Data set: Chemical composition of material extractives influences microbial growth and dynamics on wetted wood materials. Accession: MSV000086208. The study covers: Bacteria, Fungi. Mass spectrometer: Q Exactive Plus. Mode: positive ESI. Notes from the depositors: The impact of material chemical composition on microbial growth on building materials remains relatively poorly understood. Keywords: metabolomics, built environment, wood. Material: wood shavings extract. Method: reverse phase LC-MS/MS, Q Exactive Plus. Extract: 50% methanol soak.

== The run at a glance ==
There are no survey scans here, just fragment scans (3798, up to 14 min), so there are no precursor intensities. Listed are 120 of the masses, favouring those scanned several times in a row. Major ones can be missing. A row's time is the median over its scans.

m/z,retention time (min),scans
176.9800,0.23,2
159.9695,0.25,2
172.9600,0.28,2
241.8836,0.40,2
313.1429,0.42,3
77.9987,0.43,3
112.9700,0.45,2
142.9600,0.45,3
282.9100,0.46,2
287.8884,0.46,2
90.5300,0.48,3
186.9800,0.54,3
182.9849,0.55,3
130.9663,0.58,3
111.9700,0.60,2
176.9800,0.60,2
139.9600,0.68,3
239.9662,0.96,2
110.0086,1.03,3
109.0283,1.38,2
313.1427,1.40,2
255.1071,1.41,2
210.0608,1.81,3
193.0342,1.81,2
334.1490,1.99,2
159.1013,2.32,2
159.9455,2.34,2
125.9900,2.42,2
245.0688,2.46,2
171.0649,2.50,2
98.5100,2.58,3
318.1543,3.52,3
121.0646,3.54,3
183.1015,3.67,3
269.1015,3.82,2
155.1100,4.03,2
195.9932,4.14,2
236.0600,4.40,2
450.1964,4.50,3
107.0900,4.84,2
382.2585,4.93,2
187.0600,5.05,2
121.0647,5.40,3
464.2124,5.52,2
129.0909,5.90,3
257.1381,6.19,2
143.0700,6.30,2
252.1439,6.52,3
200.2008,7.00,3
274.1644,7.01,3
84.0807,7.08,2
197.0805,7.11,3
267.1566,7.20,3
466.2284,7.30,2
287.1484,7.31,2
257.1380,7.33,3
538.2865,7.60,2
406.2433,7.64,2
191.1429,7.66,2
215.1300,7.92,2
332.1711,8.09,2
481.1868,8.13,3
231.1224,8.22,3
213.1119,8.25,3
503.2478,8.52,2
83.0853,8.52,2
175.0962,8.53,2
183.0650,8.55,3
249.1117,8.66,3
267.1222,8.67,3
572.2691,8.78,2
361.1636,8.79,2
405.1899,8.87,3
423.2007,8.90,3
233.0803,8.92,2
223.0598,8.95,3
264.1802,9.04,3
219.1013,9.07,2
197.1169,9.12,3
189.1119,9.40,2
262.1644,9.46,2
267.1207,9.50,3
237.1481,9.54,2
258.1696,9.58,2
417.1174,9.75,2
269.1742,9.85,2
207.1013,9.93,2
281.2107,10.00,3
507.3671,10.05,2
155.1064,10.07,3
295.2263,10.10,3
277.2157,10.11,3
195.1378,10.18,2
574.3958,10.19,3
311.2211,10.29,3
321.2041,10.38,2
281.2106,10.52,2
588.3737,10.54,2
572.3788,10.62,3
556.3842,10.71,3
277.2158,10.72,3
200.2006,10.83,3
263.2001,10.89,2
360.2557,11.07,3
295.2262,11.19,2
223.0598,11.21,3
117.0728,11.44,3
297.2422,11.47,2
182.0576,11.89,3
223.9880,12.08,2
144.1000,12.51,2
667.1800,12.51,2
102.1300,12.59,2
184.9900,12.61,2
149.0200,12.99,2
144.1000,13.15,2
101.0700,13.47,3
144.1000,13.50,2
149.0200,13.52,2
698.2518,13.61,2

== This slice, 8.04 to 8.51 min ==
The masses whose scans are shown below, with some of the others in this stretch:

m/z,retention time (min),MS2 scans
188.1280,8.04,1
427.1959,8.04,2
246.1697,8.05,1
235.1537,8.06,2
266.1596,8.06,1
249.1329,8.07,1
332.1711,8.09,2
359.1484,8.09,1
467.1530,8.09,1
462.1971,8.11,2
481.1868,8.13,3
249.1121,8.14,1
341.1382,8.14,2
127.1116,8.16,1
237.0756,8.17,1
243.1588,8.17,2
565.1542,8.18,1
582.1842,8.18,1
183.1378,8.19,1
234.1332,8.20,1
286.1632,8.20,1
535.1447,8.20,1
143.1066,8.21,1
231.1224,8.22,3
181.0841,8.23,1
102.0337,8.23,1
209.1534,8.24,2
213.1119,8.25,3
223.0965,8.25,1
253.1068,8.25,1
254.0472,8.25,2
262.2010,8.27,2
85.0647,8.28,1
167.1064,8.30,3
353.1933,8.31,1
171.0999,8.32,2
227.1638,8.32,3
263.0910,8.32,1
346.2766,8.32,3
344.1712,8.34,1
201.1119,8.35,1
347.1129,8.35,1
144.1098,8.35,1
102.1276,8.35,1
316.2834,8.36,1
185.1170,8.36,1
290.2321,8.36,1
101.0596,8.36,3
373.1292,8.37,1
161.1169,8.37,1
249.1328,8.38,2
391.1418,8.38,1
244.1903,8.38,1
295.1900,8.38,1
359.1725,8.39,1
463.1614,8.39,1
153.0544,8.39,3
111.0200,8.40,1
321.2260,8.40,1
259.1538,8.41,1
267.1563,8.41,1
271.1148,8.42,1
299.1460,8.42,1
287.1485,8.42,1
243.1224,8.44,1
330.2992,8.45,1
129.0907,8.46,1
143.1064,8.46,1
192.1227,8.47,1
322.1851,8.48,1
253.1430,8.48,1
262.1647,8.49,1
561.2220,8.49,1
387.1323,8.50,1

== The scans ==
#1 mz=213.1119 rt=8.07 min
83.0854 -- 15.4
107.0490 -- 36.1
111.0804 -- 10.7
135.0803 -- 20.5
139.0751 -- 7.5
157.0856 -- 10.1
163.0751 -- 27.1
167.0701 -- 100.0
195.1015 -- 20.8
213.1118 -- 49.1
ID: The ion is C11H17O4+. Class: Phenols.
Assigned peaks:
  83.0854 = C6H11+
  107.0490 = C7H7O+
  111.0804 = C7H11O+
  135.0803 = C9H11O+ (C2H6O3 lost)
  139.0751 = C8H11O2+ (C3H6O2 lost)
  157.0856 = C8H13O3+ (C3H4O lost)
  163.0751 = C10H11O2+
  167.0701 = C9H11O3+ (C2H6O lost)
  195.1015 = C11H15O3+ (H2O lost)
  213.1118 = precursor

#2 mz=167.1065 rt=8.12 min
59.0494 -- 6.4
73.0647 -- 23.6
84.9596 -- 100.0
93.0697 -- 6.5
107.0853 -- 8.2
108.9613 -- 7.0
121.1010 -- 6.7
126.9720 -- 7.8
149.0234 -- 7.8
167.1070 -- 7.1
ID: Ion C10H15O2+, likely [M+H]+ of C10H14O2; structure open. Much of the strong signal is not assigned to this ion.

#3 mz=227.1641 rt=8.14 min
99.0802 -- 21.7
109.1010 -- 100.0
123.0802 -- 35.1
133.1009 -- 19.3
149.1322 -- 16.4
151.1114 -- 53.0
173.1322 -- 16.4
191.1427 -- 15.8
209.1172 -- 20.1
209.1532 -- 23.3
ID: The ion is C13H23O3+.
Assigned peaks:
  99.0802 = C6H11O+
  109.1010 = C8H13+
  123.0802 = C8H11O+
  133.1009 = C10H13+
  149.1322 = C11H17+ (C2H6O3 lost)
  151.1114 = C10H15O+ (C3H8O2 lost)
  173.1322 = C13H17+ (3 H2O lost)
  191.1427 = C13H19O+ (2 H2O lost)
  209.1532 = C13H21O2+ (H2O lost)

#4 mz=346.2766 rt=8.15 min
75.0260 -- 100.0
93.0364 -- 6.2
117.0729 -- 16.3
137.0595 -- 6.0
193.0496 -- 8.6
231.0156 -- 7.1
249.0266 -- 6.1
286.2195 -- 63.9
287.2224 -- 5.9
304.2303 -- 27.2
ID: Candidate ion formulas, none certain: C19H40NO2S+ 0.27. Neutral losses: C3H6 to 304.2303.

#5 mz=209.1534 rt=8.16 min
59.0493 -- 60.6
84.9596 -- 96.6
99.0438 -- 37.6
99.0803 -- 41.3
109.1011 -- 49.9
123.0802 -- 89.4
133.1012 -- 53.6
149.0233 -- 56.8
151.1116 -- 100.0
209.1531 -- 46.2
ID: Ion C13H21O2+, likely [M+H]+ of C13H20O2; structure open.
Ranked candidates for C13H20O2 [M+H]+:
  CC(=O)C=CC12OC1(C)CCCC2(C)C, p=0.10
  CC(=O)C=CC1C(C)=CC(O)CC1(C)C, p=0.06
  other, p=0.84
Assigned peaks:
  59.0493 = C3H7O+
  99.0438 = C5H7O2+
  99.0803 = C6H11O+
  109.1011 = C8H13+
  123.0802 = C8H11O+ (C5H10O lost)
  133.1012 = C10H13+ (C3H8O2 lost)
  151.1116 = C10H15O+ (C3H6O lost)
  209.1531 = precursor

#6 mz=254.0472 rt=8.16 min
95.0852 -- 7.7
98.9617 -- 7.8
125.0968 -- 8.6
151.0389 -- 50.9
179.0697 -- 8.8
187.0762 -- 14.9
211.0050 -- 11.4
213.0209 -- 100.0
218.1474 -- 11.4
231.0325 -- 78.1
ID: Low-mass fragments fit 95.0852 C7H11+.

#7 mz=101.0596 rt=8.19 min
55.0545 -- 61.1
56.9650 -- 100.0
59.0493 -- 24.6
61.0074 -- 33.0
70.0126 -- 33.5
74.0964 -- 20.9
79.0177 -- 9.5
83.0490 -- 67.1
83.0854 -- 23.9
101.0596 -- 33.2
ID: The ion is C5H9O2+. May be an in-source fragment.

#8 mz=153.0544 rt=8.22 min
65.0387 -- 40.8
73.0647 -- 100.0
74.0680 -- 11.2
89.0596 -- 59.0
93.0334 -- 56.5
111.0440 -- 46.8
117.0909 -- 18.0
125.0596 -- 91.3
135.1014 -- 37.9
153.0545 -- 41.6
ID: The ion is C8H9O3+.

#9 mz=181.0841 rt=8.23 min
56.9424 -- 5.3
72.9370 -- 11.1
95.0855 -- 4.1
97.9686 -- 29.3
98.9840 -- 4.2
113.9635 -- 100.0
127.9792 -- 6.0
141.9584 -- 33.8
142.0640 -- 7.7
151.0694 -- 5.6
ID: Likely inorganic or metal-containing ion.

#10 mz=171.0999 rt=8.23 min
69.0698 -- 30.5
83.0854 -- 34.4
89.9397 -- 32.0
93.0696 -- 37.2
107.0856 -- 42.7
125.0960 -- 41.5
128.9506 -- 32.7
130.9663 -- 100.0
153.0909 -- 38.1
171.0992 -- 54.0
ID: Low-mass fragments fit 125.0960 C8H13O+, 107.0856 C8H11+, 93.0696 C7H9+, 83.0854 C6H11+, 69.0698 C5H9+.

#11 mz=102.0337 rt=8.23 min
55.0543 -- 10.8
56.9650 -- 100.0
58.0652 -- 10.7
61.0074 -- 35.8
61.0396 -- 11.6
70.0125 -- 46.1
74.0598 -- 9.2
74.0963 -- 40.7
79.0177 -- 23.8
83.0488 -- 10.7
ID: Unknown.

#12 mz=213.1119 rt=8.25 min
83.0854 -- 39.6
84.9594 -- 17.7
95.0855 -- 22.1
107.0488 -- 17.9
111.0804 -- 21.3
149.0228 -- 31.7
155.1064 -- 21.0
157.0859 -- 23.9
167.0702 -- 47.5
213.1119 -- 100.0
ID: Ion C11H17O4+, likely [M+H]+ of C11H16O4; structure open.
Ranked candidates for C11H16O4 [M+H]+:
  8-oxo-8-prop-2-ynoxyoctanoic acid, C#CCOC(=O)CCCCCCC(=O)O, p=0.31
  other, p=0.69
Assigned peaks:
  83.0854 = C6H11+
  95.0855 = C7H11+
  107.0488 = C7H7O+
  111.0804 = C7H11O+
  155.1064 = C9H15O2+ (C2H2O2 lost)
  157.0859 = C8H13O3+ (C3H4O lost)
  167.0702 = C9H11O3+ (C2H6O lost)
  213.1119 = precursor

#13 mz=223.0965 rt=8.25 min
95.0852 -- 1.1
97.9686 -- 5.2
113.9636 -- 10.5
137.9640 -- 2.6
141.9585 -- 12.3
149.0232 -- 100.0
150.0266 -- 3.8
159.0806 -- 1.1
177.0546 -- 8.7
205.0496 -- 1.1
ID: Likely Diethyl phthalate, CCOC(=O)c1ccccc1C(=O)OCC or a close isomer (C12H14O4, [M+H]+). Class: Benzene and substituted derivatives.
Ranked candidates for C12H14O4 [M+H]+:
  Diethyl phthalate, CCOC(=O)c1ccccc1C(=O)OCC, p=0.48
  other, p=0.52
Assigned peaks:
  149.0232 = C8H5O3+ (C4H10O lost)
  177.0546 = C10H9O3+ (C2H6O lost)

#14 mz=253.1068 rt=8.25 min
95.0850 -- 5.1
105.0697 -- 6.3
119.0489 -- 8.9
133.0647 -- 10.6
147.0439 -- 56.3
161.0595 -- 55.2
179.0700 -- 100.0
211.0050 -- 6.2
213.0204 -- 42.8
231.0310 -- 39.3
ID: The ion is C13H17O5+.
Ranked candidates for C13H16O5 [M+H]+:
  COc1cc(C=CC=O)ccc1OC(CO)CO, p=0.28
  other, p=0.72
Assigned peaks:
  95.0850 = C7H11+
  105.0697 = C8H9+
  119.0489 = C8H7O+
  133.0647 = C9H9O+
  147.0439 = C9H7O2+
  161.0595 = C10H9O2+ (C3H8O3 lost)
  179.0700 = C10H11O3+ (C3H6O2 lost)

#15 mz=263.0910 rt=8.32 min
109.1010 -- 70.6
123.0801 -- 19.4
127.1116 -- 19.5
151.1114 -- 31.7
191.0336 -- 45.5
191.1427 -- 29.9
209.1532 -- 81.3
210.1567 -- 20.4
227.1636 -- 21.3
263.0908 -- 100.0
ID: Ion C14H15O5+, likely [M+H]+ of C14H14O5; structure open.

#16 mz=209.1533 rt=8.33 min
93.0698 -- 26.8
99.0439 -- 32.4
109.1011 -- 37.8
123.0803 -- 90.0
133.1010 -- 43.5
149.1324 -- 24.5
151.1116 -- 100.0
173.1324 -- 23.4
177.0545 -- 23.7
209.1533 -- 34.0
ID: The ion is C13H21O2+.
Assigned peaks:
  93.0698 = C7H9+
  99.0439 = C5H7O2+
  109.1011 = C8H13+
  123.0803 = C8H11O+ (C5H10O lost)
  133.1010 = C10H13+ (C3H8O2 lost)
  149.1324 = C11H17+ (C2H4O2 lost)
  151.1116 = C10H15O+ (C3H6O lost)
  173.1324 = C13H17+ (2 H2O lost)
  209.1533 = precursor

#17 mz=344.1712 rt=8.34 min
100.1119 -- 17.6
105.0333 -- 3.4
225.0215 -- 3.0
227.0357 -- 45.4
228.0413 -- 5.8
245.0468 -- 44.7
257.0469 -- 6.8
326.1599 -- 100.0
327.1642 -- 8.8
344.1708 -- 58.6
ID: Neutral losses: H2O to 326.1599. Low-mass fragments fit 100.1119 C6H14N+.

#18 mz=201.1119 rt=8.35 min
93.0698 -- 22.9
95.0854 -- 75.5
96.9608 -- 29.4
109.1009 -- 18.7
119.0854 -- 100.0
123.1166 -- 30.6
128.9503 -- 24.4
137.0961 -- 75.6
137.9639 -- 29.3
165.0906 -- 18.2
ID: Ion C10H17O4+, likely [M+H]+ of C10H16O4; structure open.
Assigned peaks:
  93.0698 = C7H9+
  95.0854 = C7H11+
  109.1009 = C8H13+ (C2H4O4 lost)
  119.0854 = C9H11+
  123.1166 = C9H15+ (CH2O4 lost)
  137.0961 = C9H13O+ (CH2O2 + H2O lost)
  165.0906 = C10H13O2+ (2 H2O lost)

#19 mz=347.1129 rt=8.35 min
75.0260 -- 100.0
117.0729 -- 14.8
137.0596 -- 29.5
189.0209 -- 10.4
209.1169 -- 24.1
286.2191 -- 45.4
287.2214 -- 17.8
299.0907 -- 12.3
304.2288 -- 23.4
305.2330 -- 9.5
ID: Ion C18H19O7+, likely [M+H]+ of C18H18O7; structure open. Much of the strong signal is not assigned to this ion.

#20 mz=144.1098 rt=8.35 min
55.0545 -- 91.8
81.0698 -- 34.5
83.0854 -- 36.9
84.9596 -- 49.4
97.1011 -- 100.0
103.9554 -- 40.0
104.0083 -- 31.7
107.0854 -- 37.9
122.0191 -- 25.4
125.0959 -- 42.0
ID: No annotation.

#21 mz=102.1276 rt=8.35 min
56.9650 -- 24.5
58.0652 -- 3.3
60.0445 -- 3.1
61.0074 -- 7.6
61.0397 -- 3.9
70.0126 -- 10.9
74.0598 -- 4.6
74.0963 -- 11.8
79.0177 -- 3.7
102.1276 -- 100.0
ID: Ion C6H16N+, likely [M+H]+ of C6H15N; structure open.

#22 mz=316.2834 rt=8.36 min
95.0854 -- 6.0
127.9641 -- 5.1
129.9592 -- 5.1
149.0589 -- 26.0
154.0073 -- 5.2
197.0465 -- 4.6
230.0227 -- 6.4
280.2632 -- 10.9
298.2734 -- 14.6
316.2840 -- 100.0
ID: Tentative composition C18H38NO3+.

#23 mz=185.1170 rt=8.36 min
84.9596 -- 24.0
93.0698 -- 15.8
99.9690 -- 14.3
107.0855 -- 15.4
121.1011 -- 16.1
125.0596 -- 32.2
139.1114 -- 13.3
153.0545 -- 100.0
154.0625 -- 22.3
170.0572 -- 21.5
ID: The ion is C10H17O3+.

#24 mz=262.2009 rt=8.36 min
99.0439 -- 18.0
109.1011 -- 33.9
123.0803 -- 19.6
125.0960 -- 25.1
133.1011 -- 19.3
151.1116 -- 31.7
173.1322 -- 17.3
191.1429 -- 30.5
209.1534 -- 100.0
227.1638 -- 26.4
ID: Ion C13H28NO4+, likely [M+NH4]+ of C13H24O4; structure open.
Assigned peaks:
  99.0439 = C5H7O2+
  109.1011 = C8H13+
  123.0803 = C8H11O+
  125.0960 = C8H13O+
  133.1011 = C10H13+
  151.1116 = C10H15O+
  173.1322 = C13H17+
  191.1429 = C13H19O+
  209.1534 = C13H21O2+ (2 H2O + NH3 lost)
  227.1638 = C13H23O3+ (H2O + NH3 lost)

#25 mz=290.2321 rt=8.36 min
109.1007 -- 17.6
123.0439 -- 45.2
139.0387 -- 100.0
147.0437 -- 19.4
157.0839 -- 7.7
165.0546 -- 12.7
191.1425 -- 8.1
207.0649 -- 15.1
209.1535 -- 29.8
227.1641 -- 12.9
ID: Tentative composition C15H32NO4+.

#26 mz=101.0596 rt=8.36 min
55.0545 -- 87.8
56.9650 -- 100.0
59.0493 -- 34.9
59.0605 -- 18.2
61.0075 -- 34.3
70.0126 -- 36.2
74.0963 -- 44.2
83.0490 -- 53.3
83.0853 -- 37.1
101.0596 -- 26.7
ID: Ion C5H9O2+, likely [M+H]+ of C5H8O2; structure open.

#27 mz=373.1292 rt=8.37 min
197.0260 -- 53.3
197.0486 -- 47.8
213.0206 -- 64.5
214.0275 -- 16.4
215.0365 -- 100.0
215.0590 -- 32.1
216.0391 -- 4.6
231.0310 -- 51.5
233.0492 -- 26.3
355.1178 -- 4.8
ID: Tentative composition C21H22KN2O2+. Another ion of the same compound would help confirm this.

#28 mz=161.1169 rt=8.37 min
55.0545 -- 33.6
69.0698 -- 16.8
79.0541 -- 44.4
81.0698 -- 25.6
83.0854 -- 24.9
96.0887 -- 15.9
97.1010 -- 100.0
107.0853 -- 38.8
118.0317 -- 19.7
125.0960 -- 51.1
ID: Ion C8H17O3+, likely [M+H]+ of C8H16O3; structure open.
Ranked candidates for C8H16O3 [M+H]+:
  8-Hydroxyoctanoic acid, O=C(O)CCCCCCCO, p=0.32
  7-Hydroxyoctanoic acid, CC(O)CCCCCC(=O)O, p=0.06
  3-Hydroxyoctanoic acid, CCCCCC(O)CC(=O)O, p=0.05
  other, p=0.57
Assigned peaks:
  55.0545 = C4H7+
  69.0698 = C5H9+ (C3H8O3 lost)
  79.0541 = C6H7+
  81.0698 = C6H9+
  83.0854 = C6H11+ (C2H6O3 lost)
  97.1010 = C7H13+ (CH2O2 + H2O lost)
  107.0853 = C8H11+ (3 H2O lost)
  125.0960 = C8H13O+ (2 H2O lost)

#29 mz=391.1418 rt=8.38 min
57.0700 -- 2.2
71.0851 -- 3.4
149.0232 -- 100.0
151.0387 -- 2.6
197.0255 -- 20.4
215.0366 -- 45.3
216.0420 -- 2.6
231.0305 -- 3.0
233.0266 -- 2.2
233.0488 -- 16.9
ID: Likely Lochnericine, CCC12CC(C(=O)OC)=C3Nc4ccccc4C34CCN(CC3OC31)C42 (C21H24N2O3, [M+K]+).
Ranked candidates for C21H24N2O3 [M+K]+:
  Lochnericine, CCC12CC(C(=O)OC)=C3Nc4ccccc4C34CCN(CC3OC31)C42, p=0.72
  other, p=0.28
Assigned peaks:
  149.0232 = C8H5O3+

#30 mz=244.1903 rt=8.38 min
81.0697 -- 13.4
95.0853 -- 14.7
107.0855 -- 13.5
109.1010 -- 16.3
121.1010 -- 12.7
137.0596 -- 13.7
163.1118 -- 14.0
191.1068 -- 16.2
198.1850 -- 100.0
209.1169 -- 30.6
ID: The ion is C13H26NO3+.
Assigned peaks:
  81.0697 = C6H9+
  95.0853 = C7H11+
  107.0855 = C8H11+
  109.1010 = C8H13+
  121.1010 = C9H13+
  163.1118 = C11H15O+
  198.1850 = C12H24NO+ (CH2O2 lost)

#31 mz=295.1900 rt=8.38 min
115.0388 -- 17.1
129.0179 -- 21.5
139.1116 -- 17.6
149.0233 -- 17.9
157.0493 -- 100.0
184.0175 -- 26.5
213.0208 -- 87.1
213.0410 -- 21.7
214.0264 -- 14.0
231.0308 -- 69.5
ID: Tentative composition C17H27O4+. Much of the strong signal is not assigned to this ion.

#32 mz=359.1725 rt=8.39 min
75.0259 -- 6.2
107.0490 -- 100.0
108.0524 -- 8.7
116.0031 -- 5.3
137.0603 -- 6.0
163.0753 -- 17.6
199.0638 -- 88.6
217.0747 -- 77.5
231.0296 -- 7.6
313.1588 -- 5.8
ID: Low-mass fragments fit 137.0603 C8H9O2+, 107.0490 C7H7O+.

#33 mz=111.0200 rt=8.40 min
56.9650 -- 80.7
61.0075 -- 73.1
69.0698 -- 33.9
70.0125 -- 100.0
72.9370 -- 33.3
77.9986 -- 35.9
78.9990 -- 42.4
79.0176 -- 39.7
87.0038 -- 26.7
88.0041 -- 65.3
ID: Unknown.

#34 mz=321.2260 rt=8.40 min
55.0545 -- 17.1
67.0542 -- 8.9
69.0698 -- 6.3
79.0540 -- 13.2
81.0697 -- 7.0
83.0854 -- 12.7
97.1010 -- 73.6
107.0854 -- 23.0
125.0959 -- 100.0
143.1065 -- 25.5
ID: Comes out with scan 28, and together they fit one molecule, C8H16O3, as [M+H]+ there and [2M+H]+ here. Going by this scan only: Candidate ion formulas, none certain: C16H33O6+ 0.77. If right, neutral C16H32O6, [M+H]+. If C16H33O6+: fragments: 143.1065 C8H15O2+, 125.0959 C8H13O+, 107.0854 C8H11+, 97.1010 C7H13+, 83.0854 C6H11+, 81.0697 C6H9+, 79.0540 C6H7+, 69.0698 C5H9+, 67.0542 C5H7+, 55.0545 C4H7+.

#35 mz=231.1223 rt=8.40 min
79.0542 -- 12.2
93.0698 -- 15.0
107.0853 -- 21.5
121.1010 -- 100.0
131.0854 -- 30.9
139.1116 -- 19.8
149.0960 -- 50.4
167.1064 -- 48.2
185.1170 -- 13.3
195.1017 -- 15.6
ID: Ion C11H19O5+, likely [M+H]+ of C11H18O5; structure open.
Assigned peaks:
  79.0542 = C6H7+
  93.0698 = C7H9+
  107.0853 = C8H11+
  121.1010 = C9H13+
  131.0854 = C10H11+
  139.1116 = C9H15O+ (C2H4O4 lost)
  149.0960 = C10H13O+
  167.1064 = C10H15O2+ (CH2O2 + H2O lost)
  185.1170 = C10H17O3+ (CH2O2 lost)
  195.1017 = C11H15O3+ (2 H2O lost)

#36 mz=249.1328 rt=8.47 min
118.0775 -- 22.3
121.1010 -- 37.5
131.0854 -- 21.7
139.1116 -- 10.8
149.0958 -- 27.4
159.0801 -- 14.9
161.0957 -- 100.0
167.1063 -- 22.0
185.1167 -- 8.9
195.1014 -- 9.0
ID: The ion is C11H21O6+.
Assigned peaks:
  118.0775 = C9H10+•
  121.1010 = C9H13+
  131.0854 = C10H11+
  139.1116 = C9H15O+
  149.0958 = C10H13O+
  159.0801 = C11H11O+
  167.1063 = C10H15O2+
  185.1167 = C10H17O3+ (CH2O2 + H2O lost)
  195.1014 = C11H15O3+ (3 H2O lost)

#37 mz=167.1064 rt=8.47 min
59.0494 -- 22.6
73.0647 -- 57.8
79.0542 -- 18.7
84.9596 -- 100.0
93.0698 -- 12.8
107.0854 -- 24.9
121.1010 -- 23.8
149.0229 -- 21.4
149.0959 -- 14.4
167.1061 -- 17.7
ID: The ion is C10H15O2+.
Assigned peaks:
  59.0494 = C3H7O+
  73.0647 = C4H9O+ (C6H6O lost)
  79.0542 = C6H7+ (C4H8O2 lost)
  93.0698 = C7H9+ (C3H6O2 lost)
  107.0854 = C8H11+ (C2H4O2 lost)
  121.1010 = C9H13+ (CH2O2 lost)
  149.0959 = C10H13O+ (H2O lost)
  167.1061 = precursor

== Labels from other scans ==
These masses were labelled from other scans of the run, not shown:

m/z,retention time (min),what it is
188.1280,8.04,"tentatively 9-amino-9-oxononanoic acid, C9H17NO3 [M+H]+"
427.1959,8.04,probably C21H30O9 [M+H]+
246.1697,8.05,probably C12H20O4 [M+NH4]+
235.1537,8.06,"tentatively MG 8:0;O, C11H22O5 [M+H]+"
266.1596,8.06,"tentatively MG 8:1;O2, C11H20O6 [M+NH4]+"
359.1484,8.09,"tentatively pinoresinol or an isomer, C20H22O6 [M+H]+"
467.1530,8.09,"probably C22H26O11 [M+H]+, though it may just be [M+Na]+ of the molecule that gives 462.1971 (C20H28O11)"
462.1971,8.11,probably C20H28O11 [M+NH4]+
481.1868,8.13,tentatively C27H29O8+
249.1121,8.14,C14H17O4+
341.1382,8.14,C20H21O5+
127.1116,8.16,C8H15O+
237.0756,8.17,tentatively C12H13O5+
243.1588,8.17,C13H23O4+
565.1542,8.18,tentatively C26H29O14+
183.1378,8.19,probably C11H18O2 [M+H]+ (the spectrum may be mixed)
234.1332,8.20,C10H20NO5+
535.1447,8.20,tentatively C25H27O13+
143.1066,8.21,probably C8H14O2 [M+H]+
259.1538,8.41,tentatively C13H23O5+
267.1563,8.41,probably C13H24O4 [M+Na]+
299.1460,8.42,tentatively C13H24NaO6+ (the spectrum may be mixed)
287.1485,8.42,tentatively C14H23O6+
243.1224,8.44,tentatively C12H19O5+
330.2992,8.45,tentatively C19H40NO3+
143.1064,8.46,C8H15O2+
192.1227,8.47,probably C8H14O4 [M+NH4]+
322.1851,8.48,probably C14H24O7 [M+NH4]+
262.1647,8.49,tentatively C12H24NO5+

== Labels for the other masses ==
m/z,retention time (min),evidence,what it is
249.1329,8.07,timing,probably [M+H]+ of the molecule that gives 266.1596 (tentatively MG 8:1;O2)
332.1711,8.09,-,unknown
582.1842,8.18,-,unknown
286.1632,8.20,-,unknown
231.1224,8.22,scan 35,probably C11H18O5 [M+H]+
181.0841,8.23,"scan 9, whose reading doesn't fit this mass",unknown
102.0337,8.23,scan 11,unknown
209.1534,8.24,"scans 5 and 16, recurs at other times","probably C13H20O2 [M+H]+ (perhaps background, or a peak's tail)"
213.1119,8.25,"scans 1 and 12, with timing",probably [M+H-H2O]+ of the molecule that gives 231.1224 (C11H18O5)
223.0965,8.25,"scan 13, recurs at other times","likely Diethyl phthalate or an isomer, C12H14O4 [M+H]+, usually a lab contaminant (perhaps background, or a peak's tail)"
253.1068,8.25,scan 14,C13H17O5+
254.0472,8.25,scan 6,unknown
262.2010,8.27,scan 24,probably C13H24O4 [M+NH4]+
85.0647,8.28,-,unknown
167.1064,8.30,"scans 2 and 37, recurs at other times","probably C10H14O2 [M+H]+ (the spectrum may be mixed) (perhaps background, or a peak's tail)"
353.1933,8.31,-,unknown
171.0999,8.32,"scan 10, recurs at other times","unknown (perhaps background, or a peak's tail)"
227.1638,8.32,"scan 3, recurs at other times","C13H23O3+ (perhaps background, or a peak's tail)"
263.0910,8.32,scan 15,probably C14H14O5 [M+H]+
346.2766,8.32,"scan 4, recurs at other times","unknown (perhaps background, or a peak's tail)"
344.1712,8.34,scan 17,unknown
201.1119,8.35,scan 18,probably C10H16O4 [M+H]+
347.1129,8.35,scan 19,probably C18H18O7 [M+H]+ (the spectrum may be mixed)
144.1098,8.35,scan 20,unknown
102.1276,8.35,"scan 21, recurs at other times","probably C6H15N [M+H]+ (perhaps background, or a peak's tail)"
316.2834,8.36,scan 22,tentatively C18H38NO3+
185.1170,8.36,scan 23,probably C10H17O3+
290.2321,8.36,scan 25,tentatively C15H32NO4+
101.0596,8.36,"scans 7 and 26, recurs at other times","probably C5H8O2 [M+H]+ (perhaps background, or a peak's tail)"
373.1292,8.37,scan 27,tentatively C21H22KN2O2+
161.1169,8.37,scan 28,probably C8H16O3 [M+H]+
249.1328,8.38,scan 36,C11H21O6+
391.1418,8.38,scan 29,"likely Lochnericine, C21H24N2O3 [M+K]+"
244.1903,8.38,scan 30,C13H26NO3+
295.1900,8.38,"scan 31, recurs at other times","tentatively C17H27O4+ (the spectrum may be mixed) (perhaps background, or a peak's tail)"
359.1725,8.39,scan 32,unknown
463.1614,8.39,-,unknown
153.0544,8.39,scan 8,probably C8H9O3+
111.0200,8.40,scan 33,unknown
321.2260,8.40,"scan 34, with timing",probably [2M+H]+ of the molecule that gives 161.1169 (C8H16O3)
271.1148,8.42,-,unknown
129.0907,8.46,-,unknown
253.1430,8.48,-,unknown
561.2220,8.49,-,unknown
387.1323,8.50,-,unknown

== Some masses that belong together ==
- At 8.06 min, 2 masses probably come from one molecule, tentatively MG 8:1;O2 (C11H20O6): 266.1596 [M+NH4]+ and 249.1329 [M+H]+.
- At 8.22 min, 2 masses probably come from one molecule, C11H18O5: 231.1224 [M+H]+ and 213.1119 [M+H-H2O]+.
- At 8.37 min, 2 masses probably come from one molecule, C8H16O3: 161.1169 [M+H]+ and 321.2260 [2M+H]+.